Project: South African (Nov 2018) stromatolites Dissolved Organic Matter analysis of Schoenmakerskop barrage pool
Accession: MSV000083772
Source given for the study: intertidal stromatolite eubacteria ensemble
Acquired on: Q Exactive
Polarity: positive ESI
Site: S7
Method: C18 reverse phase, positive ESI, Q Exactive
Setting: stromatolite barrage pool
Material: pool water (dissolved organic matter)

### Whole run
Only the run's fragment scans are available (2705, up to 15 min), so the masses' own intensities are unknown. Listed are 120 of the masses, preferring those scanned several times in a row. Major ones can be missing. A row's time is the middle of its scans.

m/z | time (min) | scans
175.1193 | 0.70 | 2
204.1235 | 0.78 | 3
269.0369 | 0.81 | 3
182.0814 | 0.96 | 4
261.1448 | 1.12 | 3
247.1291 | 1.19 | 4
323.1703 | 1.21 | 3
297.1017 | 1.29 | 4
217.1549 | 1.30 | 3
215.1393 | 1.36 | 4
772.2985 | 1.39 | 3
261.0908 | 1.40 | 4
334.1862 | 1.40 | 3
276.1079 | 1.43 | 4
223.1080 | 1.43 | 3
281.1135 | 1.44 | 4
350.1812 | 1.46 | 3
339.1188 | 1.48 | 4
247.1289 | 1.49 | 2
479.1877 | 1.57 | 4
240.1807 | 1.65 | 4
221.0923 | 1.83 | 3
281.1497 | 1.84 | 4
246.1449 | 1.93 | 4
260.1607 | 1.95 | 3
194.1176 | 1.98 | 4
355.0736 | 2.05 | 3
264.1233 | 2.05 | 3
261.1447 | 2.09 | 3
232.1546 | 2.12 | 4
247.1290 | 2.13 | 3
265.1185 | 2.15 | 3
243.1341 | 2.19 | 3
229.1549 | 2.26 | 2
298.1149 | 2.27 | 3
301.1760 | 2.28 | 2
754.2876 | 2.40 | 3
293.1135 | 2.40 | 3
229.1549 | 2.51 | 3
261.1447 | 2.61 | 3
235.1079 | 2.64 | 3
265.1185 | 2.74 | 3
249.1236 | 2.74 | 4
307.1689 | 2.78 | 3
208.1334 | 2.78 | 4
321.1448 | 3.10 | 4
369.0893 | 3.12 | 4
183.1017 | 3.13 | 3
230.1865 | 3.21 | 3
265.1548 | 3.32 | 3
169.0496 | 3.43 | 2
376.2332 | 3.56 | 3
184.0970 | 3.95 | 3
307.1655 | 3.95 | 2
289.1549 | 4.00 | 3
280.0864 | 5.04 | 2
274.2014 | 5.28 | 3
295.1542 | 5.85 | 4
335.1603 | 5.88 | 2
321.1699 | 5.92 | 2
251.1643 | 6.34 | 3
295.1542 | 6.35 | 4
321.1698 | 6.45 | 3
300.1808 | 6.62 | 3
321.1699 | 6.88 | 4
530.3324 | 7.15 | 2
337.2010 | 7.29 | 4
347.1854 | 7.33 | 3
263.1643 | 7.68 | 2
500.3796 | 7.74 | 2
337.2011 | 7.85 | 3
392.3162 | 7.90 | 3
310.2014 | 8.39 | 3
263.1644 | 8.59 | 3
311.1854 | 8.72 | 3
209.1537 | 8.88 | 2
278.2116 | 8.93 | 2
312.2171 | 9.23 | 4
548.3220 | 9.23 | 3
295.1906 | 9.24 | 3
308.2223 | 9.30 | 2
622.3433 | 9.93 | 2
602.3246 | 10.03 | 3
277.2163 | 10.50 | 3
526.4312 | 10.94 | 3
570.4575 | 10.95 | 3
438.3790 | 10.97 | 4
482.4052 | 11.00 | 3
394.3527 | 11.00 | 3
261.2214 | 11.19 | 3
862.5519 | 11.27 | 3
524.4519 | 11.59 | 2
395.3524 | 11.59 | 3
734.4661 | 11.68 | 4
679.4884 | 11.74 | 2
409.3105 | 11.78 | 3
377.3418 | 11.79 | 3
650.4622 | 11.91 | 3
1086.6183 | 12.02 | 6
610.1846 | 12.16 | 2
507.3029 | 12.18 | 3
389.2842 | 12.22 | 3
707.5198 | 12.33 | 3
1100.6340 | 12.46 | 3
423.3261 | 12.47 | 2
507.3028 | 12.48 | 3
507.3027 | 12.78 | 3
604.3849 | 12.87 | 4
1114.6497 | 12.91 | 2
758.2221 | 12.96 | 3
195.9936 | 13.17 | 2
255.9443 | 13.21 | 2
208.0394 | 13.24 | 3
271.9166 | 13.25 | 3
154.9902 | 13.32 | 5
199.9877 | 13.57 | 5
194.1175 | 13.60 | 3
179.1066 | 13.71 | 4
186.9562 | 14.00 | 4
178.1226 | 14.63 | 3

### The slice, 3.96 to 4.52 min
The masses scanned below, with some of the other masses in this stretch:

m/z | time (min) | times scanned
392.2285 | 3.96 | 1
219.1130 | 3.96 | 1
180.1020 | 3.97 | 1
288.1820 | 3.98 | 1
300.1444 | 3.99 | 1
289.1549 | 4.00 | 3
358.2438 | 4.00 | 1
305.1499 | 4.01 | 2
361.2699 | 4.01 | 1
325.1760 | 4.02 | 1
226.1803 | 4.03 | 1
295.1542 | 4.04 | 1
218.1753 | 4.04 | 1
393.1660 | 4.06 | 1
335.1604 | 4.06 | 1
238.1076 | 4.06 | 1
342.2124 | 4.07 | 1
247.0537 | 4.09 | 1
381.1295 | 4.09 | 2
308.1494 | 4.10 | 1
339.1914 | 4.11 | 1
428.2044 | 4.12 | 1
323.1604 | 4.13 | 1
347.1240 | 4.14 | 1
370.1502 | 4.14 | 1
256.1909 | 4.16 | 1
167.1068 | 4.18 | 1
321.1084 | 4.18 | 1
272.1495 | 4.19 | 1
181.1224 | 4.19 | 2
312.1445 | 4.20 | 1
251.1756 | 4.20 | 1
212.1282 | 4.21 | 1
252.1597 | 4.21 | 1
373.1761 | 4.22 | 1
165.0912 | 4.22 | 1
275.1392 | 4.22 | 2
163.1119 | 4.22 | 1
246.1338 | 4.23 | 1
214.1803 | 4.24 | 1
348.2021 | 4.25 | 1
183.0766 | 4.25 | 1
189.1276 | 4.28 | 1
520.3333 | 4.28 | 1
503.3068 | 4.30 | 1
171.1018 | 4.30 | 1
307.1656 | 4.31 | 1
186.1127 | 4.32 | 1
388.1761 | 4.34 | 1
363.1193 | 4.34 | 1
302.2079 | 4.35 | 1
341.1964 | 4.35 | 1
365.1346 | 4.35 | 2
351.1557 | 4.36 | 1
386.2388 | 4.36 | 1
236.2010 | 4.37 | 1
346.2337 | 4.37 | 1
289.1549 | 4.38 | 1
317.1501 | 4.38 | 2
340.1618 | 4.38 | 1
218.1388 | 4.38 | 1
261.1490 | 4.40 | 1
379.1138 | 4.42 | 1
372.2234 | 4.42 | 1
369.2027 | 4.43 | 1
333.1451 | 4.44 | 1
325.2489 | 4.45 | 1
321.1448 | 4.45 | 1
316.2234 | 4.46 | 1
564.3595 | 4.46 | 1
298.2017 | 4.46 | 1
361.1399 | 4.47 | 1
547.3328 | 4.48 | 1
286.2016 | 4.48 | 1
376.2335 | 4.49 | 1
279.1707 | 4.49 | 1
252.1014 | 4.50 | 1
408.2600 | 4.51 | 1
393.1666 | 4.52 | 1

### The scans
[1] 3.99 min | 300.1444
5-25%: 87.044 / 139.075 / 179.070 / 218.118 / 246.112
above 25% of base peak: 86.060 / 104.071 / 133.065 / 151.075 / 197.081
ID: Composition C14H22NO6+; not identified further. Confidence 1.00.
Peak formulas, by exact mass:
- 86.060 = C4H8NO+
- 87.044 = C4H7O2+
- 104.071 = C4H10NO2+ loss of C10H12O4
- 133.065 = C9H9O+ loss of C5H13NO5
- 139.075 = C8H11O2+ loss of C6H11NO4
- 151.075 = C9H11O2+ loss of C5H11NO4
- 179.070 = C10H11O3+ loss of C4H11NO3
- 197.081 = C10H13O4+ loss of C4H9NO2
- 218.118 = C13H16NO2+
- 246.112 = C14H16NO3+ loss of 3 H2O

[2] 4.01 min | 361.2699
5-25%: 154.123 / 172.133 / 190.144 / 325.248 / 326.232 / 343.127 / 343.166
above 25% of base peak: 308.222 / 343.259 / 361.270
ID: Ion C18H37N2O5+, likely [M+H]+ of C18H36N2O5; structure open. Confidence 0.77.
Peak formulas, by exact mass:
- 154.123 = C9H16NO+
- 172.133 = C9H18NO2+ loss of C9H19NO3
- 190.144 = C9H20NO3+ loss of C9H17NO2
- 308.222 = C18H30NO3+ loss of 2 H2O + NH3
- 325.248 = C18H33N2O3+ loss of 2 H2O
- 326.232 = C18H32NO4+ loss of H2O + NH3
- 343.259 = C18H35N2O4+ loss of H2O
- 361.270 = C18H37N2O5+ precursor

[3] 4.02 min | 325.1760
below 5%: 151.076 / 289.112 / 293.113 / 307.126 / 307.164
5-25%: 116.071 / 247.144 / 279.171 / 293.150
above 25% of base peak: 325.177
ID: Best ion formula, uncertain: C16H25N2O5+. Confidence 0.65.
Peak formulas, by exact mass:
- 116.071 = C5H10NO2+
- 151.076 = C9H11O2+ loss of C7H14N2O3
- 247.144 = C14H19N2O2+ loss of C2H6O3
- 279.171 = C15H23N2O3+ loss of CH2O2
- 293.150 = C15H21N2O4+ loss of CH4O
- 307.164 = C16H23N2O4+ loss of H2O
- 325.177 = C16H25N2O5+ precursor

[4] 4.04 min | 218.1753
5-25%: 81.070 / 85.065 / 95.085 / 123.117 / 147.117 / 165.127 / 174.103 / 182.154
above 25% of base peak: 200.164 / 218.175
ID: Composition C11H24NO3+; not identified further. Confidence 1.00.
Peak formulas, by exact mass:
- 81.070 = C6H9+
- 85.065 = C5H9O+ loss of C6H15NO2
- 95.085 = C7H11+
- 123.117 = C9H15+
- 147.117 = C11H15+
- 165.127 = C11H17O+ loss of 2 H2O + NH3
- 182.154 = C11H20NO+ loss of 2 H2O
- 200.164 = C11H22NO2+ loss of H2O
- 218.175 = C11H24NO3+ precursor

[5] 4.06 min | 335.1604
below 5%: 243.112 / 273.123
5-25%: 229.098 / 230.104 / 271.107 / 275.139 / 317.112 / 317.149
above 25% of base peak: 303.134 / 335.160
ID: Composition C17H23N2O5+; not identified further. Confidence 0.90.
Peak formulas, by exact mass:
- 229.098 = C13H13N2O2+ loss of C4H10O3
- 243.112 = C14H15N2O2+ loss of C3H8O3
- 271.107 = C15H15N2O3+
- 275.139 = C15H19N2O3+ loss of C2H4O2
- 303.134 = C16H19N2O4+ loss of CH4O
- 317.149 = C17H21N2O4+ loss of H2O
- 335.160 = C17H23N2O5+ precursor

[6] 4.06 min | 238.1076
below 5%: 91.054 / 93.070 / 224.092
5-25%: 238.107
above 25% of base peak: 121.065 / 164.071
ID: Ion C12H16NO4+, likely [M+H]+ of C12H15NO4; structure open. Confidence 0.95.
Peak formulas, by exact mass:
- 121.065 = C8H9O+ loss of C4H7NO3
- 164.071 = C9H10NO2+ loss of C3H6O2
- 238.107 = C12H16NO4+ precursor
Ranked candidates for C12H15NO4 [M+H]+:
- CC(C(=O)O)C(=O)NCCc1ccc(O)cc1 (0.13)
- 4-[2-(4-hydroxyphenyl)ethylamino]-4-oxobutanoic acid, O=C(O)CCC(=O)NCCc1ccc(O)cc1 (0.03)
- not listed (0.84)

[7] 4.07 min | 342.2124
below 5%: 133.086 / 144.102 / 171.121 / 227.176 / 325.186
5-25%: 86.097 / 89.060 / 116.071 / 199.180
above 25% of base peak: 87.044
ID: Composition C14H32NO8+; not identified further. Confidence 1.00.
Peak formulas, by exact mass:
- 87.044 = C4H7O2+
- 89.060 = C4H9O2+
- 325.186 = C14H29O8+ loss of NH3

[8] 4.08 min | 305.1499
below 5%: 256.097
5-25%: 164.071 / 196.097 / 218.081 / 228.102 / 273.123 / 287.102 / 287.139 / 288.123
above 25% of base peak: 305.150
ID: Composition C16H21N2O4+; not identified further. Confidence 0.98.
Peak formulas, by exact mass:
- 164.071 = C9H10NO2+ loss of C7H11NO2
- 196.097 = C10H14NO3+ loss of C6H7NO
- 218.081 = C12H12NO3+ loss of C4H9NO
- 228.102 = C14H14NO2+ loss of C2H7NO2
- 256.097 = C15H14NO3+
- 273.123 = C15H17N2O3+ loss of CH4O
- 287.139 = C16H19N2O3+ loss of H2O
- 288.123 = C16H18NO4+ loss of NH3
- 305.150 = C16H21N2O4+ precursor

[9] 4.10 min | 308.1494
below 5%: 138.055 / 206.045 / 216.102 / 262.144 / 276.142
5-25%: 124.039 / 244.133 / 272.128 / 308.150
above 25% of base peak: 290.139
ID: Ion C16H22NO5+, likely [M+H]+ of C16H21NO5; structure open. Confidence 0.92.
Peak formulas, by exact mass:
- 124.039 = C6H6NO2+ loss of C10H16O3
- 138.055 = C7H8NO2+ loss of C9H14O3
- 206.045 = C10H8NO4+ loss of C6H14O
- 244.133 = C15H18NO2+ loss of CH2O2 + H2O
- 272.128 = C16H18NO3+ loss of 2 H2O
- 290.139 = C16H20NO4+ loss of H2O
- 308.150 = C16H22NO5+ precursor

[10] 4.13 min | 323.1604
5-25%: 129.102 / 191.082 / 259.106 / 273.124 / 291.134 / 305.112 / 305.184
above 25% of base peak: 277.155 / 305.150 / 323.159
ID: Composition C16H23N2O5+; not identified further. Confidence 0.98.
Peak formulas, by exact mass:
- 129.102 = C6H13N2O+ loss of C10H10O4
- 191.082 = C10H11N2O2+ loss of C6H12O3
- 273.124 = C15H17N2O3+
- 277.155 = C15H21N2O3+ loss of CH2O2
- 291.134 = C15H19N2O4+ loss of CH4O
- 305.150 = C16H21N2O4+ loss of H2O
- 323.159 = C16H23N2O5+ precursor

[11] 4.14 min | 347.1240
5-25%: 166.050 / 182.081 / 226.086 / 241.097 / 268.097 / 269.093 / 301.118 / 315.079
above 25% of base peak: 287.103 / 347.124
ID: Ion C17H19N2O6+, likely [M+H]+ of C17H18N2O6; structure open. Confidence 0.81.
Peak formulas, by exact mass:
- 166.050 = C8H8NO3+ loss of C9H11NO3
- 182.081 = C9H12NO3+ loss of C8H7NO3
- 226.086 = C14H12NO2+ loss of C3H7NO4
- 241.097 = C14H13N2O2+ loss of C3H6O4
- 268.097 = C16H14NO3+ loss of CH5NO3
- 269.093 = C15H13N2O3+ loss of C2H6O3
- 287.103 = C15H15N2O4+ loss of C2H4O2
- 301.118 = C16H17N2O4+ loss of CH2O2
- 347.124 = C17H19N2O6+ precursor

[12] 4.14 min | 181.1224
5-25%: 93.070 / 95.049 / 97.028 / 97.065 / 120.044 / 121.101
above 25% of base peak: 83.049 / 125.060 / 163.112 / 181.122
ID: Composition C11H17O2+; not identified further. Confidence 1.00.
Peak formulas, by exact mass:
- 83.049 = C5H7O+ loss of C6H10O
- 93.070 = C7H9+ loss of C4H8O2
- 95.049 = C6H7O+ loss of C5H10O
- 97.028 = C5H5O2+ loss of C6H12
- 97.065 = C6H9O+ loss of C5H8O
- 125.060 = C7H9O2+ loss of C4H8
- 163.112 = C11H15O+ loss of H2O
- 181.122 = C11H17O2+ precursor

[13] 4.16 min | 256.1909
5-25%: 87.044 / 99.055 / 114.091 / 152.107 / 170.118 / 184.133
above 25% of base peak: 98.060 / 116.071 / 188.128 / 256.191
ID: Composition C14H26NO3+; not identified further. Confidence 0.93.
Peak formulas, by exact mass:
- 87.044 = C4H7O2+ loss of C10H19NO
- 98.060 = C5H8NO+ loss of C9H18O2
- 114.091 = C6H12NO+ loss of C8H14O2
- 116.071 = C5H10NO2+ loss of C9H16O
- 152.107 = C9H14NO+ loss of C5H12O2
- 170.118 = C9H16NO2+ loss of C5H10O
- 184.133 = C10H18NO2+ loss of C4H8O
- 188.128 = C9H18NO3+ loss of C5H8
- 256.191 = C14H26NO3+ precursor

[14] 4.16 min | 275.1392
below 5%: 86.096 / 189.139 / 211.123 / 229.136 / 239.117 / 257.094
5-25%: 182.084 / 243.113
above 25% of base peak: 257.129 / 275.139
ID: Composition C15H19N2O3+; not identified further. Confidence 1.00.
Peak formulas, by exact mass:
- 211.123 = C14H15N2+ loss of CH2O2 + H2O
- 243.113 = C14H15N2O2+ loss of CH4O
- 257.129 = C15H17N2O2+ loss of H2O
- 275.139 = C15H19N2O3+ precursor

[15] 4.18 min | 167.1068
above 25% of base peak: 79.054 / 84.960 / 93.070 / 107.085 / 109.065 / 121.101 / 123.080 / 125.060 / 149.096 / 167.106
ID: Composition C10H15O2+; not identified further. Confidence 1.00.
Peak formulas, by exact mass:
- 79.054 = C6H7+ loss of C4H8O2
- 93.070 = C7H9+ loss of C3H6O2
- 107.085 = C8H11+ loss of C2H4O2
- 109.065 = C7H9O+ loss of C3H6O
- 125.060 = C7H9O2+ loss of C3H6
- 149.096 = C10H13O+ loss of H2O
- 167.106 = C10H15O2+ precursor

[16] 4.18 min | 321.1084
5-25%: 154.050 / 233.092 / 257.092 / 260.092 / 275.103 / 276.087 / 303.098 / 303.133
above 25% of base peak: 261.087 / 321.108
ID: Composition C15H17N2O6+; not identified further. Confidence 0.98.
Peak formulas, by exact mass:
- 154.050 = C7H8NO3+ loss of C8H9NO3
- 233.092 = C12H13N2O3+ loss of C3H4O3
- 257.092 = C14H13N2O3+ loss of CH2O2 + H2O
- 260.092 = C14H14NO4+ loss of CH3NO2
- 261.087 = C13H13N2O4+ loss of C2H4O2
- 275.103 = C14H15N2O4+ loss of CH2O2
- 276.087 = C14H14NO5+ loss of CH3NO
- 303.098 = C15H15N2O5+ loss of H2O
- 321.108 = C15H17N2O6+ precursor

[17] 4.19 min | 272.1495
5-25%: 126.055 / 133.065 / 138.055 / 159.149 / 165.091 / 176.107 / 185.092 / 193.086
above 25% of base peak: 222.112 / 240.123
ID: Composition C13H22NO5+; not identified further. Confidence 1.00.
Peak formulas, by exact mass:
- 126.055 = C6H8NO2+ loss of C7H14O3
- 133.065 = C9H9O+
- 138.055 = C7H8NO2+ loss of C6H14O3
- 165.091 = C10H13O2+ loss of C3H9NO3
- 176.107 = C11H14NO+
- 193.086 = C11H13O3+
- 222.112 = C12H16NO3+
- 240.123 = C12H18NO4+ loss of CH4O

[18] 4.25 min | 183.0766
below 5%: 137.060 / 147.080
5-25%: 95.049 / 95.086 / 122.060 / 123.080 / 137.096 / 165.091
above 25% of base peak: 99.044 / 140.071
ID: Ion C8H11N2O3+, likely [M+H]+ of C8H10N2O3; structure open. Confidence 0.86.
Peak formulas, by exact mass:
- 95.049 = C6H7O+ loss of C2H4N2O2
- 95.086 = C7H11+ loss of CN2O3
- 99.044 = C5H7O2+ loss of C3H4N2O
- 122.060 = C7H8NO+ loss of CH3NO2
- 140.071 = C7H10NO2+ loss of HNCO

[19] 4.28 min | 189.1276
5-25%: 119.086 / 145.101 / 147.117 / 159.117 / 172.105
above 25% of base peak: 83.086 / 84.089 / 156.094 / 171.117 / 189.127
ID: Composition C13H17O+; not identified further. Confidence 1.00.
Peak formulas, by exact mass:
- 83.086 = C6H11+ loss of C7H6O
- 119.086 = C9H11+ loss of C4H6O
- 147.117 = C11H15+ loss of C2H2O
- 156.094 = C12H12+•
- 159.117 = C12H15+ loss of CH2O
- 171.117 = C13H15+ loss of H2O
- 189.127 = C13H17O+ precursor

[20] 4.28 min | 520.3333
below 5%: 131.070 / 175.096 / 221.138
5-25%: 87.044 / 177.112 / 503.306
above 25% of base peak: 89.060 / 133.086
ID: undecaethylene glycol, C22H46O12, [M+NH4]+, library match (level 2). SMILES OCCOCCOCCOCCOCCOCCOCCOCCOCCOCCOCCO Regioisomers cannot be ruled out by MS2.
Peak formulas, by exact mass:
- 87.044 = C4H7O2+
- 89.060 = C4H9O2+ (*CCOCCO)
- 131.070 = C6H11O3+
- 175.096 = C8H15O4+
- 177.112 = C8H17O4+ (*CCOCCOCCOCCO)
- 221.138 = C10H21O5+ (*CCOCCOCCOCCOCCO)
- 503.306 = C22H47O12+ loss of NH3

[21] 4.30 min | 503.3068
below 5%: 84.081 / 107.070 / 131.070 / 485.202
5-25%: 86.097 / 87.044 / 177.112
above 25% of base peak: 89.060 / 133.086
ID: Comes out with scan 20, and the two masses fit one molecule, C22H46O12, as [M+NH4]+ there and [M+H]+ here. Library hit: undecaethylene glycol; C22H46O12; [M+H]+; OCCOCCOCCOCCOCCOCCOCCOCCOCCOCCOCCO.
Peak formulas, by exact mass:
- 87.044 = C4H7O2+
- 89.060 = C4H9O2+ (*CCOCCO)
- 107.070 = C4H11O3+ (*OCCOCCO)
- 131.070 = C6H11O3+
- 177.112 = C8H17O4+ (*CCOCCOCCOCCO)

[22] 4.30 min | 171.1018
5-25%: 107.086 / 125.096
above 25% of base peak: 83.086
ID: Composition C9H15O3+; not identified further. Confidence 1.00.
Peak formulas, by exact mass:
- 83.086 = C6H11+ loss of C3H4O3
- 107.086 = C8H11+ loss of CH2O2 + H2O
- 125.096 = C8H13O+ loss of CH2O2

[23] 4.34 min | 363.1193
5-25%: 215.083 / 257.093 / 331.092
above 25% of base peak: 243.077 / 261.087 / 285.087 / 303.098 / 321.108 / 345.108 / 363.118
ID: Best ion formula, uncertain: C17H19N2O7+. Confidence 0.82.
Peak formulas, by exact mass:
- 243.077 = C13H11N2O3+ loss of C4H8O4
- 261.087 = C13H13N2O4+ loss of C4H6O3
- 285.087 = C15H13N2O4+ loss of C2H6O3
- 303.098 = C15H15N2O5+ loss of C2H4O2
- 321.108 = C15H17N2O6+ loss of C2H2O
- 331.092 = C16H15N2O6+ loss of CH4O
- 345.108 = C17H17N2O6+ loss of H2O
- 363.118 = C17H19N2O7+ precursor

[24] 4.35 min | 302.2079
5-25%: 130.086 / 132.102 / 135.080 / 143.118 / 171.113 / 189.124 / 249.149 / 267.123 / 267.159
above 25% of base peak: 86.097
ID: Best ion formula, uncertain: C14H28N3O4+. Confidence 0.58.
Peak formulas, by exact mass:
- 86.097 = C5H12N+
- 130.086 = C6H12NO2+ loss of C8H16N2O2
- 132.102 = C6H14NO2+ loss of C8H14N2O2
- 135.080 = C9H11O+
- 143.118 = C7H15N2O+ loss of C7H13NO3
- 171.113 = C8H15N2O2+ loss of C6H13NO2
- 189.124 = C8H17N2O3+ loss of C6H11NO
Ranked candidates for C14H27N3O4 [M+H]+:
- CC(C)CC(N)C(=O)NCC(=O)NC(CC(C)C)C(=O)O (0.18)
- Ile-Gly-Ile, CCC(C)C(N)C(=O)NCC(=O)NC(C(=O)O)C(C)CC (0.06)
- Ile-Gly-Leu, CCC(C)C(N)C(=O)NCC(=O)NC(CC(C)C)C(=O)O (0.06)
- Gly-Leu-Leu, CC(C)CC(NC(=O)C(CC(C)C)NC(=O)CN)C(=O)O (0.05)
- not listed (0.65)

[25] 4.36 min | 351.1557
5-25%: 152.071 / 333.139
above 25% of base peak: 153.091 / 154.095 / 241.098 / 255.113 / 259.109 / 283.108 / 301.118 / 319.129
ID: Neutral losses: CH4O to 319.129. By mass alone: 152.071 C8H10NO2+.

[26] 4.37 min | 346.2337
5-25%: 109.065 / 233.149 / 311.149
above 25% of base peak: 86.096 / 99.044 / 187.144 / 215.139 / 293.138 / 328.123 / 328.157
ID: Best ion formula, uncertain: C16H32N3O5+. Confidence 0.58.
Peak formulas, by exact mass:
- 86.096 = C5H12N+
- 99.044 = C5H7O2+
- 109.065 = C7H9O+
- 187.144 = C9H19N2O2+ loss of C7H13NO3
- 215.139 = C10H19N2O3+ loss of C6H13NO2
- 233.149 = C10H21N2O4+ loss of C6H11NO
Ranked candidates for C16H31N3O5 [M+H]+:
- Thr-Leu-Ile, CCC(C)C(NC(=O)C(CC(C)C)NC(=O)C(N)C(C)O)C(=O)O (0.07)
- Thr-Ile-Leu, CCC(C)C(NC(=O)C(N)C(C)O)C(=O)NC(CC(C)C)C(=O)O (0.05)
- Leu-Thr-Leu, CC(C)CC(N)C(=O)NC(C(=O)NC(CC(C)C)C(=O)O)C(C)O (0.05)
- Thr-Leu-Leu, CC(C)CC(NC(=O)C(CC(C)C)NC(=O)C(N)C(C)O)C(=O)O (0.04)
- not listed (0.79)

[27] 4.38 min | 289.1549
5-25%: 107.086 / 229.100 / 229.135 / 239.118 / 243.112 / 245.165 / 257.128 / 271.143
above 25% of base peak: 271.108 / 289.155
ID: Best ion formula, uncertain: C16H21N2O3+. This ion alone may not settle the call.

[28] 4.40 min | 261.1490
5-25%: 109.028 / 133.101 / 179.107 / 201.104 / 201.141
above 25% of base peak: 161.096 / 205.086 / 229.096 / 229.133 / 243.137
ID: Neutral losses: H2O to 243.137, C4H8 to 205.086. By mass alone: 109.028 C6H5O2+.

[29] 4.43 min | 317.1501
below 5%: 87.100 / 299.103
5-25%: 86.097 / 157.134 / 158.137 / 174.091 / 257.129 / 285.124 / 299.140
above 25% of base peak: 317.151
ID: Composition C17H21N2O4+; not identified further. Confidence 0.96.
Peak formulas, by exact mass:
- 86.097 = C5H12N+
- 174.091 = C11H12NO+ loss of C6H9NO3
- 257.129 = C15H17N2O2+ loss of C2H4O2
- 285.124 = C16H17N2O3+ loss of CH4O
- 299.140 = C17H19N2O3+ loss of H2O
- 317.151 = C17H21N2O4+ precursor

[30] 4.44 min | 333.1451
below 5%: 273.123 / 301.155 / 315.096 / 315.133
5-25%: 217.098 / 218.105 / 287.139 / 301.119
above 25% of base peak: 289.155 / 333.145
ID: Best ion formula, uncertain: C17H21N2O5+. Confidence 0.59.
Peak formulas, by exact mass:
- 217.098 = C12H13N2O2+ loss of C5H8O3
- 218.105 = C12H14N2O2+•
- 273.123 = C15H17N2O3+ loss of C2H4O2
- 287.139 = C16H19N2O3+ loss of CH2O2
- 289.155 = C16H21N2O3+ loss of CO2
- 301.119 = C16H17N2O4+ loss of CH4O
- 315.133 = C17H19N2O4+ loss of H2O
- 333.145 = C17H21N2O5+ precursor

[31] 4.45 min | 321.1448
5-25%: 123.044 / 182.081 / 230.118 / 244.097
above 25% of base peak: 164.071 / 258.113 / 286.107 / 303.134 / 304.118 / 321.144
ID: Composition C16H21N2O5+; not identified further. Confidence 0.98.
Peak formulas, by exact mass:
- 123.044 = C7H7O2+ loss of C9H14N2O3
- 164.071 = C9H10NO2+ loss of C7H11NO3
- 182.081 = C9H12NO3+ loss of C7H9NO2
- 230.118 = C14H16NO2+ loss of C2H5NO3
- 244.097 = C14H14NO3+ loss of C2H7NO2
- 258.113 = C15H16NO3+ loss of CH5NO2
- 286.107 = C16H16NO4+ loss of H2O + NH3
- 303.134 = C16H19N2O4+ loss of H2O
- 304.118 = C16H18NO5+ loss of NH3
- 321.144 = C16H21N2O5+ precursor

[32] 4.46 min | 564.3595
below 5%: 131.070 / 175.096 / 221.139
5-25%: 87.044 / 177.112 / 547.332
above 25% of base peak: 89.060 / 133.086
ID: [M+NH4]+ of dodecaethylene glycol (C24H50O13); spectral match. C(COCCOCCOCCOCCO)OCCOCCOCCOCCOCCOCCOCCO.
Peak formulas, by exact mass:
- 87.044 = C4H7O2+
- 89.060 = C4H9O2+ (*CCOCCO)
- 131.070 = C6H11O3+
- 175.096 = C8H15O4+
- 177.112 = C8H17O4+ (*CCOCCOCCOCCO)
- 221.139 = C10H21O5+ (*CCOCCOCCOCCOCCO)
- 547.332 = C24H51O13+ loss of NH3

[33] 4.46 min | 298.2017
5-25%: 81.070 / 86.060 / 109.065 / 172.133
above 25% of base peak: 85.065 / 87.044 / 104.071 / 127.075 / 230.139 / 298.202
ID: Composition C16H28NO4+; not identified further. Confidence 0.99.
Peak formulas, by exact mass:
- 81.070 = C6H9+
- 85.065 = C5H9O+
- 86.060 = C4H8NO+
- 87.044 = C4H7O2+
- 104.071 = C4H10NO2+ loss of C12H18O2
- 109.065 = C7H9O+ loss of C9H19NO3
- 127.075 = C7H11O2+ loss of C9H17NO2
- 172.133 = C9H18NO2+ loss of C7H10O2
- 230.139 = C11H20NO4+ loss of C5H8
- 298.202 = C16H28NO4+ precursor

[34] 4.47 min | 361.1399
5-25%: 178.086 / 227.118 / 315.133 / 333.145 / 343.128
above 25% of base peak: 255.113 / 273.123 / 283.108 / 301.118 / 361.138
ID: Composition C18H21N2O6+; not identified further. Confidence 1.00.
Peak formulas, by exact mass:
- 178.086 = C10H12NO2+ loss of C8H9NO4
- 227.118 = C14H15N2O+ loss of C4H6O5
- 255.113 = C15H15N2O2+ loss of C3H6O4
- 273.123 = C15H17N2O3+ loss of C3H4O3
- 283.108 = C16H15N2O3+ loss of C2H6O3
- 301.118 = C16H17N2O4+ loss of C2H4O2
- 315.133 = C17H19N2O4+ loss of CH2O2
- 333.145 = C17H21N2O5+ loss of CO
- 343.128 = C18H19N2O5+ loss of H2O
- 361.138 = C18H21N2O6+ precursor

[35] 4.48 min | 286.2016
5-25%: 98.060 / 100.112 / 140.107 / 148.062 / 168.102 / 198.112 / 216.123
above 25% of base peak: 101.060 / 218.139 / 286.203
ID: Neutral losses: C5H8 to 218.139. Tentative formulas, best first: C15H28NO4+, score 0.63. Under C15H28NO4+: assigned product ions: 218.139 C10H20NO4+, 216.123 C10H18NO4+, 198.112 C10H16NO3+, 168.102 C9H14NO2+, 140.107 C8H14NO+, 101.060 C5H9O2+, 100.112 C6H14N+, 98.060 C5H8NO+.

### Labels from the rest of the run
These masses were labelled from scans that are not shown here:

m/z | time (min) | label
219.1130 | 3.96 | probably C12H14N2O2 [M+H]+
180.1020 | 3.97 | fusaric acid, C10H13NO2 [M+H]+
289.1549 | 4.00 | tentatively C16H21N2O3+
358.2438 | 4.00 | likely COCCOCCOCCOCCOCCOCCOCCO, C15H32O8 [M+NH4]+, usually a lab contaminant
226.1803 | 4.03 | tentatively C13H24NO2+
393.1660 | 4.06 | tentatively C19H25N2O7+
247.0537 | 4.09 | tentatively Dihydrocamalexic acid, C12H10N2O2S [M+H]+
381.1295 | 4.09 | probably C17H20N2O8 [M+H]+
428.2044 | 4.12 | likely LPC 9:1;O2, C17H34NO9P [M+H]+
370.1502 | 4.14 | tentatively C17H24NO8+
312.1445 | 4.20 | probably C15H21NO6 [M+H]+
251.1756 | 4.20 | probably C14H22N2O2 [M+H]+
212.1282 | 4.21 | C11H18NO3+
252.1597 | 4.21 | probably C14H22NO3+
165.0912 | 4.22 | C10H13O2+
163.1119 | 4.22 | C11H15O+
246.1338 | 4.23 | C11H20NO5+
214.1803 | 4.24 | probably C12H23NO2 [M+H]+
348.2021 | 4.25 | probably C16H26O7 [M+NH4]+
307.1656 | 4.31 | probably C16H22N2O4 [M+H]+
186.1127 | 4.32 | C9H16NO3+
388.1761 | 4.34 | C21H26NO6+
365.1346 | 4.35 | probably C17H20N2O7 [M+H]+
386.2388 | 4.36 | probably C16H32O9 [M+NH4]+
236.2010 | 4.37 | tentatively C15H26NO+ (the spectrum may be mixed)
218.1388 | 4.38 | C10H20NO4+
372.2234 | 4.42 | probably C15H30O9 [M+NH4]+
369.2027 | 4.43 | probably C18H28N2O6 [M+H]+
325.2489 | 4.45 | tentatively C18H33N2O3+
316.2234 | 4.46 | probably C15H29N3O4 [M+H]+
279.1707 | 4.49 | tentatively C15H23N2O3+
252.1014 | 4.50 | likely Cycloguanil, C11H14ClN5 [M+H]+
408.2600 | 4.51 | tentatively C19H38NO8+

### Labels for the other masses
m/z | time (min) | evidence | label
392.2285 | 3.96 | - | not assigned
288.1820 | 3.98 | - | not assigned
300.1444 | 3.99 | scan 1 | C14H22NO6+
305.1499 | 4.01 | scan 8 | C16H21N2O4+
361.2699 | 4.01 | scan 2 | probably C18H36N2O5 [M+H]+
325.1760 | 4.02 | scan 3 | tentatively C16H25N2O5+
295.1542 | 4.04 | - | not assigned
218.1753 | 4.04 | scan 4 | C11H24NO3+
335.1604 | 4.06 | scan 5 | C17H23N2O5+
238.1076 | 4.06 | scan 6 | probably C12H15NO4 [M+H]+
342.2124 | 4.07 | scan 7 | C14H32NO8+
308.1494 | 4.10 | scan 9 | probably C16H21NO5 [M+H]+
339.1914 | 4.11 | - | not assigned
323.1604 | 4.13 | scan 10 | C16H23N2O5+
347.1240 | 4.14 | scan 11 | probably C17H18N2O6 [M+H]+
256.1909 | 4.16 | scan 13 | C14H26NO3+
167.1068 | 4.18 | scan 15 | C10H15O2+
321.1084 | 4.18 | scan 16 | C15H17N2O6+
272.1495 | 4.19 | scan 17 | C13H22NO5+
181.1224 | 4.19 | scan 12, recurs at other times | C11H17O2+ (perhaps background, or a peak's tail)
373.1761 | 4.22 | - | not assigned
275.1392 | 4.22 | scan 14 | C15H19N2O3+
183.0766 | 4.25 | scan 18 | probably C8H10N2O3 [M+H]+
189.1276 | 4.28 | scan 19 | C13H17O+
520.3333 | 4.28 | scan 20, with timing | probably [M+NH4]+ of the molecule that gives 503.3068 (putatively undecaethylene glycol), usually a lab contaminant
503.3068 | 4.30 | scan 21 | putatively undecaethylene glycol, C22H46O12 [M+H]+, usually a lab contaminant
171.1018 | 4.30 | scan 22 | C9H15O3+
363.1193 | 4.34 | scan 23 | tentatively C17H19N2O7+
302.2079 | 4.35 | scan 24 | tentatively C14H28N3O4+
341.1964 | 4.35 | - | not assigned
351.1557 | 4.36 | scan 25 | not assigned
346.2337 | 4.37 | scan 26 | tentatively C16H32N3O5+
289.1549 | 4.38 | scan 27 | tentatively C16H21N2O3+
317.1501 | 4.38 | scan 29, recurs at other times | C17H21N2O4+ (perhaps background, or a peak's tail)
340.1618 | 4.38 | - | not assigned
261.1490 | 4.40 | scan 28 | not assigned
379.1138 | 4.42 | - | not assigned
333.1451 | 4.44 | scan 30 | tentatively C17H21N2O5+
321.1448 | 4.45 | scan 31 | C16H21N2O5+
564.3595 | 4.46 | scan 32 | putatively dodecaethylene glycol, C24H50O13 [M+NH4]+, usually a lab contaminant
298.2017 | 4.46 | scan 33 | C16H28NO4+
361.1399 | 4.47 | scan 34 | C18H21N2O6+
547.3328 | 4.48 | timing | probably [M+H]+ of the molecule that gives 564.3595 (putatively dodecaethylene glycol), usually a lab contaminant
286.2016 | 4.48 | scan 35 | not assigned
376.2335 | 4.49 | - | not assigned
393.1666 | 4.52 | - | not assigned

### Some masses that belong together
- At 4.30 min, 2 masses probably come from one molecule, putatively undecaethylene glycol (C22H46O12), usually a lab contaminant: 503.3068 [M+H]+ and 520.3333 [M+NH4]+.
- At 4.46 min, 2 masses probably come from one molecule, putatively dodecaethylene glycol (C24H50O13), usually a lab contaminant: 564.3595 [M+NH4]+ and 547.3328 [M+H]+.